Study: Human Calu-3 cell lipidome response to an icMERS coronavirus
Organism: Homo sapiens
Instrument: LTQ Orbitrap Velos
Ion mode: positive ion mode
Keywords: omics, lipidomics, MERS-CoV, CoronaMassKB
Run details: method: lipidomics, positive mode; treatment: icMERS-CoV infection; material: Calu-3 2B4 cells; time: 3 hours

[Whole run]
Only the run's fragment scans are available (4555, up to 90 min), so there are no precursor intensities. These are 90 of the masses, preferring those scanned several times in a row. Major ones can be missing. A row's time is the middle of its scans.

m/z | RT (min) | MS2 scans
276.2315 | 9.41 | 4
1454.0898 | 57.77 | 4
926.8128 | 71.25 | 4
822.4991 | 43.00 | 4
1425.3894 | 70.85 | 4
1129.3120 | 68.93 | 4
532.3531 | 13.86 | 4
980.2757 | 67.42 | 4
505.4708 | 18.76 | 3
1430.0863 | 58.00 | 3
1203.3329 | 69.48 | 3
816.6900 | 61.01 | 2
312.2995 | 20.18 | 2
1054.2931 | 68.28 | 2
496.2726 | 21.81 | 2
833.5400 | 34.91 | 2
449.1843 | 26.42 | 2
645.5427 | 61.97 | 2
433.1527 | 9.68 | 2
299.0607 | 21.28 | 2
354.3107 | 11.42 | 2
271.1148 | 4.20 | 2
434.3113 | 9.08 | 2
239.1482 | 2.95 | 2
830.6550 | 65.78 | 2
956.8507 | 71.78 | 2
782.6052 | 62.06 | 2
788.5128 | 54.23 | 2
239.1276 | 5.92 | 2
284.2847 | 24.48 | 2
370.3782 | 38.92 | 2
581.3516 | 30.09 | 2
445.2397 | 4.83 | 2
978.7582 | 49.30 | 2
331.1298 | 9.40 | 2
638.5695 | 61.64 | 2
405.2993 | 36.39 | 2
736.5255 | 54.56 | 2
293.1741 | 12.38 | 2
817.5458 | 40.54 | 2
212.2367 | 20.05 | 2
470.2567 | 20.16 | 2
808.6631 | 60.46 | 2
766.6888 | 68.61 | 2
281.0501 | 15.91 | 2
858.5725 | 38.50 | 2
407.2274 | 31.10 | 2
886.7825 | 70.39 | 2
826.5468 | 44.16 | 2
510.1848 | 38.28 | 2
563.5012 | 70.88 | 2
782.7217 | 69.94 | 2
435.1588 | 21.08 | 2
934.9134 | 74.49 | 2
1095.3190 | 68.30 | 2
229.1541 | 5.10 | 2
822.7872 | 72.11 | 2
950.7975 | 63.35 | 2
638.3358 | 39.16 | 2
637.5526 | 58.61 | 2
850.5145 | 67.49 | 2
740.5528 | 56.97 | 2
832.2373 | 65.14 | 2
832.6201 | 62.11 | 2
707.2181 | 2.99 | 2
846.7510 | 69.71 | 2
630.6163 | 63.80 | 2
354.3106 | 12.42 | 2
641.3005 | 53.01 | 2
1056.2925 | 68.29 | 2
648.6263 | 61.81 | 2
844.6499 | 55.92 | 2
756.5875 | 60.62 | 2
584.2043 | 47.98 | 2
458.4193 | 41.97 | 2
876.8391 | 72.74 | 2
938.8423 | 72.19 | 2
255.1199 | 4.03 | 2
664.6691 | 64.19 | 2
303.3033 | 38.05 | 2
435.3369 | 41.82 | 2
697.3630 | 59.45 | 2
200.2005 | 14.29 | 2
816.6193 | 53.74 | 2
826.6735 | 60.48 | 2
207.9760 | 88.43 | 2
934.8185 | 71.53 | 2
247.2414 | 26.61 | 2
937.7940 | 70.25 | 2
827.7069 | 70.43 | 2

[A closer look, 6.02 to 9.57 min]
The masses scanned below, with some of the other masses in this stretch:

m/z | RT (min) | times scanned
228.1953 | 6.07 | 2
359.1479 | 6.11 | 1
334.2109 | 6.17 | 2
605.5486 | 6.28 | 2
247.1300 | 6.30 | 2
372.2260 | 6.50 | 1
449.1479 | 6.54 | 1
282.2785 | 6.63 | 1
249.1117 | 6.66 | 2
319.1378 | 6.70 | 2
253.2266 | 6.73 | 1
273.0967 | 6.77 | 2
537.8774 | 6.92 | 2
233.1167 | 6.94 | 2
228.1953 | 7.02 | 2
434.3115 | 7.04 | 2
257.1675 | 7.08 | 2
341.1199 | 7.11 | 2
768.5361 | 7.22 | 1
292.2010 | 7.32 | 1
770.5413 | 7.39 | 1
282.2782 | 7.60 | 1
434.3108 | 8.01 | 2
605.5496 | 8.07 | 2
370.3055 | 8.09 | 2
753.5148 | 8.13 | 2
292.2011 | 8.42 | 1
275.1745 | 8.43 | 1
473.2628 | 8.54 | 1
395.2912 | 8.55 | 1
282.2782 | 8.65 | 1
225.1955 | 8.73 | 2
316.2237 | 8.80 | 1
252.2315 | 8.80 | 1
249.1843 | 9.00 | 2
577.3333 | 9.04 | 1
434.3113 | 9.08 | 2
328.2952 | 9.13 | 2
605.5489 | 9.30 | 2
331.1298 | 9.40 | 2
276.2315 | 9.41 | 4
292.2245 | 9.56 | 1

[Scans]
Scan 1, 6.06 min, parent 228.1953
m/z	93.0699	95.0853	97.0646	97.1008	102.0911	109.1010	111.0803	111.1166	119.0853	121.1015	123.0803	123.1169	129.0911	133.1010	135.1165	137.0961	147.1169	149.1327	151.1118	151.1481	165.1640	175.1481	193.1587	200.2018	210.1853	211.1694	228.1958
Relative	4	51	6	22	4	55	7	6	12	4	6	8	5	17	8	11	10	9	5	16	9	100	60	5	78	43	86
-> Ion formula C13H26NO2+; adduct and structure open. (p = 1.00). Class: Fatty Acyls.
Annotated peaks: m/z 228.1958 precursor; m/z 211.1694 C13H23O2+; m/z 210.1853 C13H24NO+; m/z 200.2018 C12H26NO+; m/z 193.1587 C13H21O+; m/z 175.1481 C13H19+; m/z 165.1640 C12H21+; m/z 151.1481 C11H19+; m/z 151.1118 C10H15O+; m/z 149.1327 C11H17+; m/z 147.1169 C11H15+; m/z 135.1165 C10H15+; m/z 133.1010 C10H13+; m/z 129.0911 C7H13O2+; m/z 123.1169 C9H15+; m/z 123.0803 C8H11O+; m/z 121.1015 C9H13+; m/z 119.0853 C9H11+; m/z 111.1166 C8H15+; m/z 111.0803 C7H11O+; m/z 109.1010 C8H13+; m/z 102.0911 C5H12NO+; m/z 97.1008 C7H13+; m/z 97.0646 C6H9O+; m/z 95.0853 C7H11+; m/z 93.0699 C7H9+

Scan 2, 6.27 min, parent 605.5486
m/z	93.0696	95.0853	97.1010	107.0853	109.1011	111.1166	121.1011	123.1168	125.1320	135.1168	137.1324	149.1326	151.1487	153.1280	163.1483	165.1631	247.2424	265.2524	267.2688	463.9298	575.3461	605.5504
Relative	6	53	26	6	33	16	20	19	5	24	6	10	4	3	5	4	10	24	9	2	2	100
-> Ion formula C39H73O4+; adduct and structure open. (p = 1.00).
Annotated peaks: m/z 605.5504 precursor; m/z 267.2688 C18H35O+; m/z 265.2524 C18H33O+; m/z 247.2424 C18H31+; m/z 165.1631 C12H21+; m/z 163.1483 C12H19+; m/z 153.1280 C10H17O+; m/z 151.1487 C11H19+; m/z 149.1326 C11H17+; m/z 137.1324 C10H17+; m/z 135.1168 C10H15+; m/z 125.1320 C9H17+; m/z 123.1168 C9H15+; m/z 121.1011 C9H13+; m/z 111.1166 C8H15+; m/z 109.1011 C8H13+; m/z 107.0853 C8H11+; m/z 97.1010 C7H13+; m/z 95.0853 C7H11+; m/z 93.0696 C7H9+

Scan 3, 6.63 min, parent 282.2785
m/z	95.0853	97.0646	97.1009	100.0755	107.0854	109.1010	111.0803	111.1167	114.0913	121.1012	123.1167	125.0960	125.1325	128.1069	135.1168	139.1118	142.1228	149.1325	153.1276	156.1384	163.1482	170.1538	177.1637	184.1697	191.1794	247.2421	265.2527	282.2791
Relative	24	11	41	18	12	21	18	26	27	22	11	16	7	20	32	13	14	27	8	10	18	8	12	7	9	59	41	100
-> Lipid FA 18:1 amide (C18H35NO, [M+H]+), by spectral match.
Annotated peaks: m/z 282.2791 precursor; m/z 265.2527 C18H33O+; m/z 247.2421 C18H31+; m/z 184.1697 C11H22NO+; m/z 170.1538 C10H20NO+; m/z 156.1384 C9H18NO+; m/z 153.1276 C10H17O+; m/z 149.1325 C11H17+; m/z 142.1228 C8H16NO+; m/z 139.1118 C9H15O+; m/z 135.1168 C10H15+; m/z 128.1069 C7H14NO+; m/z 125.1325 C9H17+; m/z 125.0960 C8H13O+; m/z 123.1167 C9H15+; m/z 121.1012 C9H13+; m/z 114.0913 C6H12NO+; m/z 111.1167 C8H15+; m/z 111.0803 C7H11O+; m/z 109.1010 C8H13+; m/z 107.0854 C8H11+; m/z 100.0755 C5H10NO+; m/z 97.1009 C7H13+; m/z 97.0646 C6H9O+; m/z 95.0853 C7H11+

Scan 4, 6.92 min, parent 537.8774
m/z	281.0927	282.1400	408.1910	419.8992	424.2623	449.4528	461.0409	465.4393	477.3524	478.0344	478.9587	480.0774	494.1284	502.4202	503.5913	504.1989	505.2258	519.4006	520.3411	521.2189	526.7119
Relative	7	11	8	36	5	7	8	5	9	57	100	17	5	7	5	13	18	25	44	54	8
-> Reads as inorganic or metal-containing ion. A better scan would help confirm this. (p = 0.78)

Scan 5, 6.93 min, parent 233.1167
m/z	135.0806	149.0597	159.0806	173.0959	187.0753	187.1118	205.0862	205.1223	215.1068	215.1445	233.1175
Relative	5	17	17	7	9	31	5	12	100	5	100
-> Ion formula C14H17O3+; adduct and structure open. (p = 0.99).
Annotated peaks: m/z 233.1175 precursor; m/z 215.1068 C14H15O2+; m/z 205.1223 C13H17O2+; m/z 205.0862 C12H13O3+; m/z 187.1118 C13H15O+; m/z 187.0753 C12H11O2+; m/z 173.0959 C12H13O+; m/z 159.0806 C11H11O+; m/z 149.0597 C9H9O2+; m/z 135.0806 C9H11O+

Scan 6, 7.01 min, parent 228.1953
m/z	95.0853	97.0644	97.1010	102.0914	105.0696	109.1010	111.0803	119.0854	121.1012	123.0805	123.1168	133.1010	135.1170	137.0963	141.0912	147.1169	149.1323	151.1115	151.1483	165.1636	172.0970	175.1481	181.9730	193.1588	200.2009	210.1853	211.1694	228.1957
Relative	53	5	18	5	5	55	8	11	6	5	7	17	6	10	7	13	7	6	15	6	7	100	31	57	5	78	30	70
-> Ion formula C13H26NO2+; adduct and structure open. (p = 1.00).
Annotated peaks: m/z 228.1957 precursor; m/z 211.1694 C13H23O2+; m/z 210.1853 C13H24NO+; m/z 200.2009 C12H26NO+; m/z 193.1588 C13H21O+; m/z 175.1481 C13H19+; m/z 165.1636 C12H21+; m/z 151.1483 C11H19+; m/z 151.1115 C10H15O+; m/z 149.1323 C11H17+; m/z 147.1169 C11H15+; m/z 141.0912 C8H13O2+; m/z 135.1170 C10H15+; m/z 133.1010 C10H13+; m/z 123.1168 C9H15+; m/z 123.0805 C8H11O+; m/z 121.1012 C9H13+; m/z 119.0854 C9H11+; m/z 111.0803 C7H11O+; m/z 109.1010 C8H13+; m/z 105.0696 C8H9+; m/z 102.0914 C5H12NO+; m/z 97.1010 C7H13+; m/z 97.0644 C6H9O+; m/z 95.0853 C7H11+

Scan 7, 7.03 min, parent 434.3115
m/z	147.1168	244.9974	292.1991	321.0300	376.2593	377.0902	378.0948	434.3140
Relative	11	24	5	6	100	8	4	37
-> Ion C23H40N5O3+, likely [M+H]+ of C23H39N5O3; structure open. A better scan would help confirm this. (p = 0.71).
Annotated peaks: m/z 434.3140 precursor; m/z 376.2593 C21H34N3O3+; m/z 147.1168 C11H15+

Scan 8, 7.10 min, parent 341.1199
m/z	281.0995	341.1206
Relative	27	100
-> [M+Na]+ of C14H22O8, probably Acetyltriethyl citrate, CCOC(=O)CC(CC(=O)OCC)(OC(C)=O)C(=O)OCC. (p = 0.74).
Candidates for C14H22O8 [M+Na]+, with the chance of each: Acetyltriethyl citrate, CCOC(=O)CC(CC(=O)OCC)(OC(C)=O)C(=O)OCC: 74%; something else: 26%
Annotated peaks: m/z 341.1206 precursor; m/z 281.0995 C12H18NaO6+

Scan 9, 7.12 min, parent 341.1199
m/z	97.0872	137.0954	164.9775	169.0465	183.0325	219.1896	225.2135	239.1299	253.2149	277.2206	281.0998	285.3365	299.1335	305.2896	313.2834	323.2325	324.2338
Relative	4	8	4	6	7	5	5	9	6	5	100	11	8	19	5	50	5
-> [M+Na]+ of C14H22O8, probably Acetyltriethyl citrate, CCOC(=O)CC(CC(=O)OCC)(OC(C)=O)C(=O)OCC. (p = 0.79).
Candidates for C14H22O8 [M+Na]+, with the chance of each: Acetyltriethyl citrate, CCOC(=O)CC(CC(=O)OCC)(OC(C)=O)C(=O)OCC: 79%; something else: 21%
Annotated peaks: m/z 281.0998 C12H18NaO6+; m/z 169.0465 C6H10NaO4+; m/z 137.0954 C9H13O+

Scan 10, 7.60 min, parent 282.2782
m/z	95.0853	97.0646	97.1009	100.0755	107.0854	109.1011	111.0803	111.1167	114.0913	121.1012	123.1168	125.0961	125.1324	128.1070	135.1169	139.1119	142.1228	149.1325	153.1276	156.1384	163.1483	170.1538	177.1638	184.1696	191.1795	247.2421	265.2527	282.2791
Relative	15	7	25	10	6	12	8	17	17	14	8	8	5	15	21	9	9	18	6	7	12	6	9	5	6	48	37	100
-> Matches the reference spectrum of FA 18:1 amide: C18H35NO, ion [M+H]+. The chain is known only by its carbons and double bonds.
Annotated peaks: m/z 282.2791 precursor; m/z 265.2527 C18H33O+; m/z 247.2421 C18H31+; m/z 184.1696 C11H22NO+; m/z 170.1538 C10H20NO+; m/z 156.1384 C9H18NO+; m/z 153.1276 C10H17O+; m/z 149.1325 C11H17+; m/z 142.1228 C8H16NO+; m/z 139.1119 C9H15O+; m/z 135.1169 C10H15+; m/z 128.1070 C7H14NO+; m/z 125.1324 C9H17+; m/z 125.0961 C8H13O+; m/z 123.1168 C9H15+; m/z 121.1012 C9H13+; m/z 114.0913 C6H12NO+; m/z 111.1167 C8H15+; m/z 111.0803 C7H11O+; m/z 109.1011 C8H13+; m/z 107.0854 C8H11+; m/z 100.0755 C5H10NO+; m/z 97.1009 C7H13+; m/z 97.0646 C6H9O+; m/z 95.0853 C7H11+

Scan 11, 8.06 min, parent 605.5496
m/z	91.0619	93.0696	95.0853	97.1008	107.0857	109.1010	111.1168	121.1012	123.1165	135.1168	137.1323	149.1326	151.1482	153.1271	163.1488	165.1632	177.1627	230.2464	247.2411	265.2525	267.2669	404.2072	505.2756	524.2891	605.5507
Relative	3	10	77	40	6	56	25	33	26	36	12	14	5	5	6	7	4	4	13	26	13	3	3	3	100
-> Ion formula C39H73O4+; adduct and structure open. (p = 1.00).
Annotated peaks: m/z 605.5507 precursor; m/z 265.2525 C18H33O+; m/z 247.2411 C18H31+; m/z 165.1632 C12H21+; m/z 163.1488 C12H19+; m/z 153.1271 C10H17O+; m/z 151.1482 C11H19+; m/z 149.1326 C11H17+; m/z 137.1323 C10H17+; m/z 135.1168 C10H15+; m/z 123.1165 C9H15+; m/z 121.1012 C9H13+; m/z 111.1168 C8H15+; m/z 109.1010 C8H13+; m/z 107.0857 C8H11+; m/z 97.1008 C7H13+; m/z 95.0853 C7H11+; m/z 93.0696 C7H9+

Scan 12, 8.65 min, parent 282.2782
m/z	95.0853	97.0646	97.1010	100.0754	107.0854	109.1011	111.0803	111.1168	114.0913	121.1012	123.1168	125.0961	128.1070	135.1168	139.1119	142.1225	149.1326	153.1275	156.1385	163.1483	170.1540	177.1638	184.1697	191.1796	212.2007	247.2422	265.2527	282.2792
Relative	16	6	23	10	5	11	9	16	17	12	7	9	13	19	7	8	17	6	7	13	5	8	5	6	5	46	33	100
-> Lipid FA 18:1 amide (C18H35NO, [M+H]+), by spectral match.
Annotated peaks: m/z 282.2792 precursor; m/z 265.2527 C18H33O+; m/z 247.2422 C18H31+; m/z 212.2007 C13H26NO+; m/z 184.1697 C11H22NO+; m/z 170.1540 C10H20NO+; m/z 156.1385 C9H18NO+; m/z 153.1275 C10H17O+; m/z 149.1326 C11H17+; m/z 142.1225 C8H16NO+; m/z 139.1119 C9H15O+; m/z 135.1168 C10H15+; m/z 128.1070 C7H14NO+; m/z 125.0961 C8H13O+; m/z 123.1168 C9H15+; m/z 121.1012 C9H13+; m/z 114.0913 C6H12NO+; m/z 111.1168 C8H15+; m/z 111.0803 C7H11O+; m/z 109.1011 C8H13+; m/z 107.0854 C8H11+; m/z 100.0754 C5H10NO+; m/z 97.1010 C7H13+; m/z 97.0646 C6H9O+; m/z 95.0853 C7H11+

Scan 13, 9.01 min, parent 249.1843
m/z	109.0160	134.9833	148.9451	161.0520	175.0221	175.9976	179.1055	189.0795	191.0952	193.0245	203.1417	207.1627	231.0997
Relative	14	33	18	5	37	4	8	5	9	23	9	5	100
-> Ion formula C16H25O2+; adduct and structure open. A better scan would help confirm this. Much of the strong signal is not assigned to this ion.

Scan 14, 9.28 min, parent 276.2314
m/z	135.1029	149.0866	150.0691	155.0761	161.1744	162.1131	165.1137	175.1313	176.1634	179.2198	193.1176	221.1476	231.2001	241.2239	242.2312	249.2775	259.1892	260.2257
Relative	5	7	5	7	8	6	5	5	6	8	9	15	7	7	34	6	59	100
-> Ion formula C18H30NO+; adduct and structure open. A better scan would help confirm this. Much of the strong signal is not assigned to this ion.

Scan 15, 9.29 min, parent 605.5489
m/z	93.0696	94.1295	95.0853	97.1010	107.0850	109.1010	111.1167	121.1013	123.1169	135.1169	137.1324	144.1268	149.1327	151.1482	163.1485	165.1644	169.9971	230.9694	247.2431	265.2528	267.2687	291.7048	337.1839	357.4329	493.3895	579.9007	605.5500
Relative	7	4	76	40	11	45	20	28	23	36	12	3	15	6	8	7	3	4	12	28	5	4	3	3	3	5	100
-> Ion formula C39H73O4+; adduct and structure open. (p = 1.00).
Annotated peaks: m/z 605.5500 precursor; m/z 267.2687 C18H35O+; m/z 265.2528 C18H33O+; m/z 247.2431 C18H31+; m/z 165.1644 C12H21+; m/z 163.1485 C12H19+; m/z 151.1482 C11H19+; m/z 149.1327 C11H17+; m/z 137.1324 C10H17+; m/z 135.1169 C10H15+; m/z 123.1169 C9H15+; m/z 121.1013 C9H13+; m/z 111.1167 C8H15+; m/z 109.1010 C8H13+; m/z 107.0850 C8H11+; m/z 97.1010 C7H13+; m/z 95.0853 C7H11+; m/z 93.0696 C7H9+

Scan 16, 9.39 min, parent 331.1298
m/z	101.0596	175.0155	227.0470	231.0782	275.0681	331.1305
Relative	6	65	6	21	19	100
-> Best ion formula, uncertain: C15H24O6P+. (p = 0.50).
Candidates for C15H23O6P [M+H]+, with the chance of each: CCCCOP(=O)(OCC1(CO)COC1)Oc1ccccc1 (in silico): 15%; something else: 85%
Annotated peaks: m/z 331.1305 precursor; m/z 275.0681 C11H16O6P+; m/z 231.0782 C10H16O4P+; m/z 227.0470 C10H12O4P+; m/z 175.0155 C6H8O4P+; m/z 101.0596 C5H9O2+

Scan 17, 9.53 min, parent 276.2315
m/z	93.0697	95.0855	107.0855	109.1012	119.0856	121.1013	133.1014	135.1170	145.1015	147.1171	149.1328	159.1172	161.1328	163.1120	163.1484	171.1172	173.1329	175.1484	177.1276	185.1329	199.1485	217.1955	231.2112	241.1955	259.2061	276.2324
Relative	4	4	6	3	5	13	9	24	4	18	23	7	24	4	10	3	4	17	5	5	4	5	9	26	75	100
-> Ion formula C18H30NO+; adduct and structure open. (p = 0.98).
Annotated peaks: m/z 276.2324 precursor; m/z 259.2061 C18H27O+; m/z 241.1955 C18H25+; m/z 231.2112 C17H27+; m/z 217.1955 C16H25+; m/z 199.1485 C15H19+; m/z 177.1276 C12H17O+; m/z 175.1484 C13H19+; m/z 173.1329 C13H17+; m/z 163.1484 C12H19+; m/z 163.1120 C11H15O+; m/z 161.1328 C12H17+; m/z 159.1172 C12H15+; m/z 149.1328 C11H17+; m/z 147.1171 C11H15+; m/z 145.1015 C11H13+; m/z 135.1170 C10H15+; m/z 133.1014 C10H13+; m/z 121.1013 C9H13+; m/z 119.0856 C9H11+; m/z 109.1012 C8H13+; m/z 107.0855 C8H11+; m/z 95.0855 C7H11+; m/z 93.0697 C7H9+

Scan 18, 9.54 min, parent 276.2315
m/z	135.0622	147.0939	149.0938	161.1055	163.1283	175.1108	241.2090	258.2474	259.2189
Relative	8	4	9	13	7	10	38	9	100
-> Ion formula C18H30NO+; adduct and structure open. A better scan would help confirm this. Much of the strong signal is not assigned to this ion.

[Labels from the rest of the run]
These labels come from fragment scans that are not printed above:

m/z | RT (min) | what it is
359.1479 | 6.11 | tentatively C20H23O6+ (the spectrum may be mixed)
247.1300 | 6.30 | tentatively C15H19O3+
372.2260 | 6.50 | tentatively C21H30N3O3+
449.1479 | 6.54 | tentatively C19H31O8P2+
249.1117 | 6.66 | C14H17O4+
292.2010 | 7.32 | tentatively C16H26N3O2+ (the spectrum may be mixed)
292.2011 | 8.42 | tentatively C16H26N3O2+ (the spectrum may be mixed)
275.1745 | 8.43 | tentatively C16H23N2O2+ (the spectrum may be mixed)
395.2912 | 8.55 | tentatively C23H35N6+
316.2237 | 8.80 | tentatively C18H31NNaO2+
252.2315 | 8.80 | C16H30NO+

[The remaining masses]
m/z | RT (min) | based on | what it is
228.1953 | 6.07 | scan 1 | C13H26NO2+
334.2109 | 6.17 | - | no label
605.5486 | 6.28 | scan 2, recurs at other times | C39H73O4+ (perhaps background, or a peak's tail)
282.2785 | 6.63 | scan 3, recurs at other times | putatively FA 18:1 amide, C18H35NO [M+H]+, usually a lab contaminant (perhaps background, or a peak's tail)
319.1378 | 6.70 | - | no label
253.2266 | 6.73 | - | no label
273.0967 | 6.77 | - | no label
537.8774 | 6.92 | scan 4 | probably an inorganic or metal-containing ion
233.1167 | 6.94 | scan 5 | C14H17O3+
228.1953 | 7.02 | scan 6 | C13H26NO2+
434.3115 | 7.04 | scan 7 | probably C23H39N5O3 [M+H]+
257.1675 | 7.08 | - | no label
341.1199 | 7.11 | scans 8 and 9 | likely Acetyltriethyl citrate, C14H22O8 [M+Na]+, usually a lab contaminant
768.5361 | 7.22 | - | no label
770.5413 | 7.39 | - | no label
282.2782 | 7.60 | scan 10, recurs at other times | putatively FA 18:1 amide, C18H35NO [M+H]+, usually a lab contaminant (perhaps background, or a peak's tail)
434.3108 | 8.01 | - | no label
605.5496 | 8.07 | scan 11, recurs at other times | C39H73O4+ (perhaps background, or a peak's tail)
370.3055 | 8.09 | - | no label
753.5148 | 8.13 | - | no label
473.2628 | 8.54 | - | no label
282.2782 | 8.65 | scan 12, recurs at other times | putatively FA 18:1 amide, C18H35NO [M+H]+, usually a lab contaminant (perhaps background, or a peak's tail)
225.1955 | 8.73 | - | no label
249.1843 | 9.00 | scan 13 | probably C16H25O2+ (the spectrum may be mixed)
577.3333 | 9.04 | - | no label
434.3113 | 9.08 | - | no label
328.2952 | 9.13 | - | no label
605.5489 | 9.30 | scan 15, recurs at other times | C39H73O4+ (perhaps background, or a peak's tail)
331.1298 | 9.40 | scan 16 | tentatively C15H24O6P+
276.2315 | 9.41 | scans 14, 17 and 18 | probably C18H30NO+ (the spectrum may be mixed)
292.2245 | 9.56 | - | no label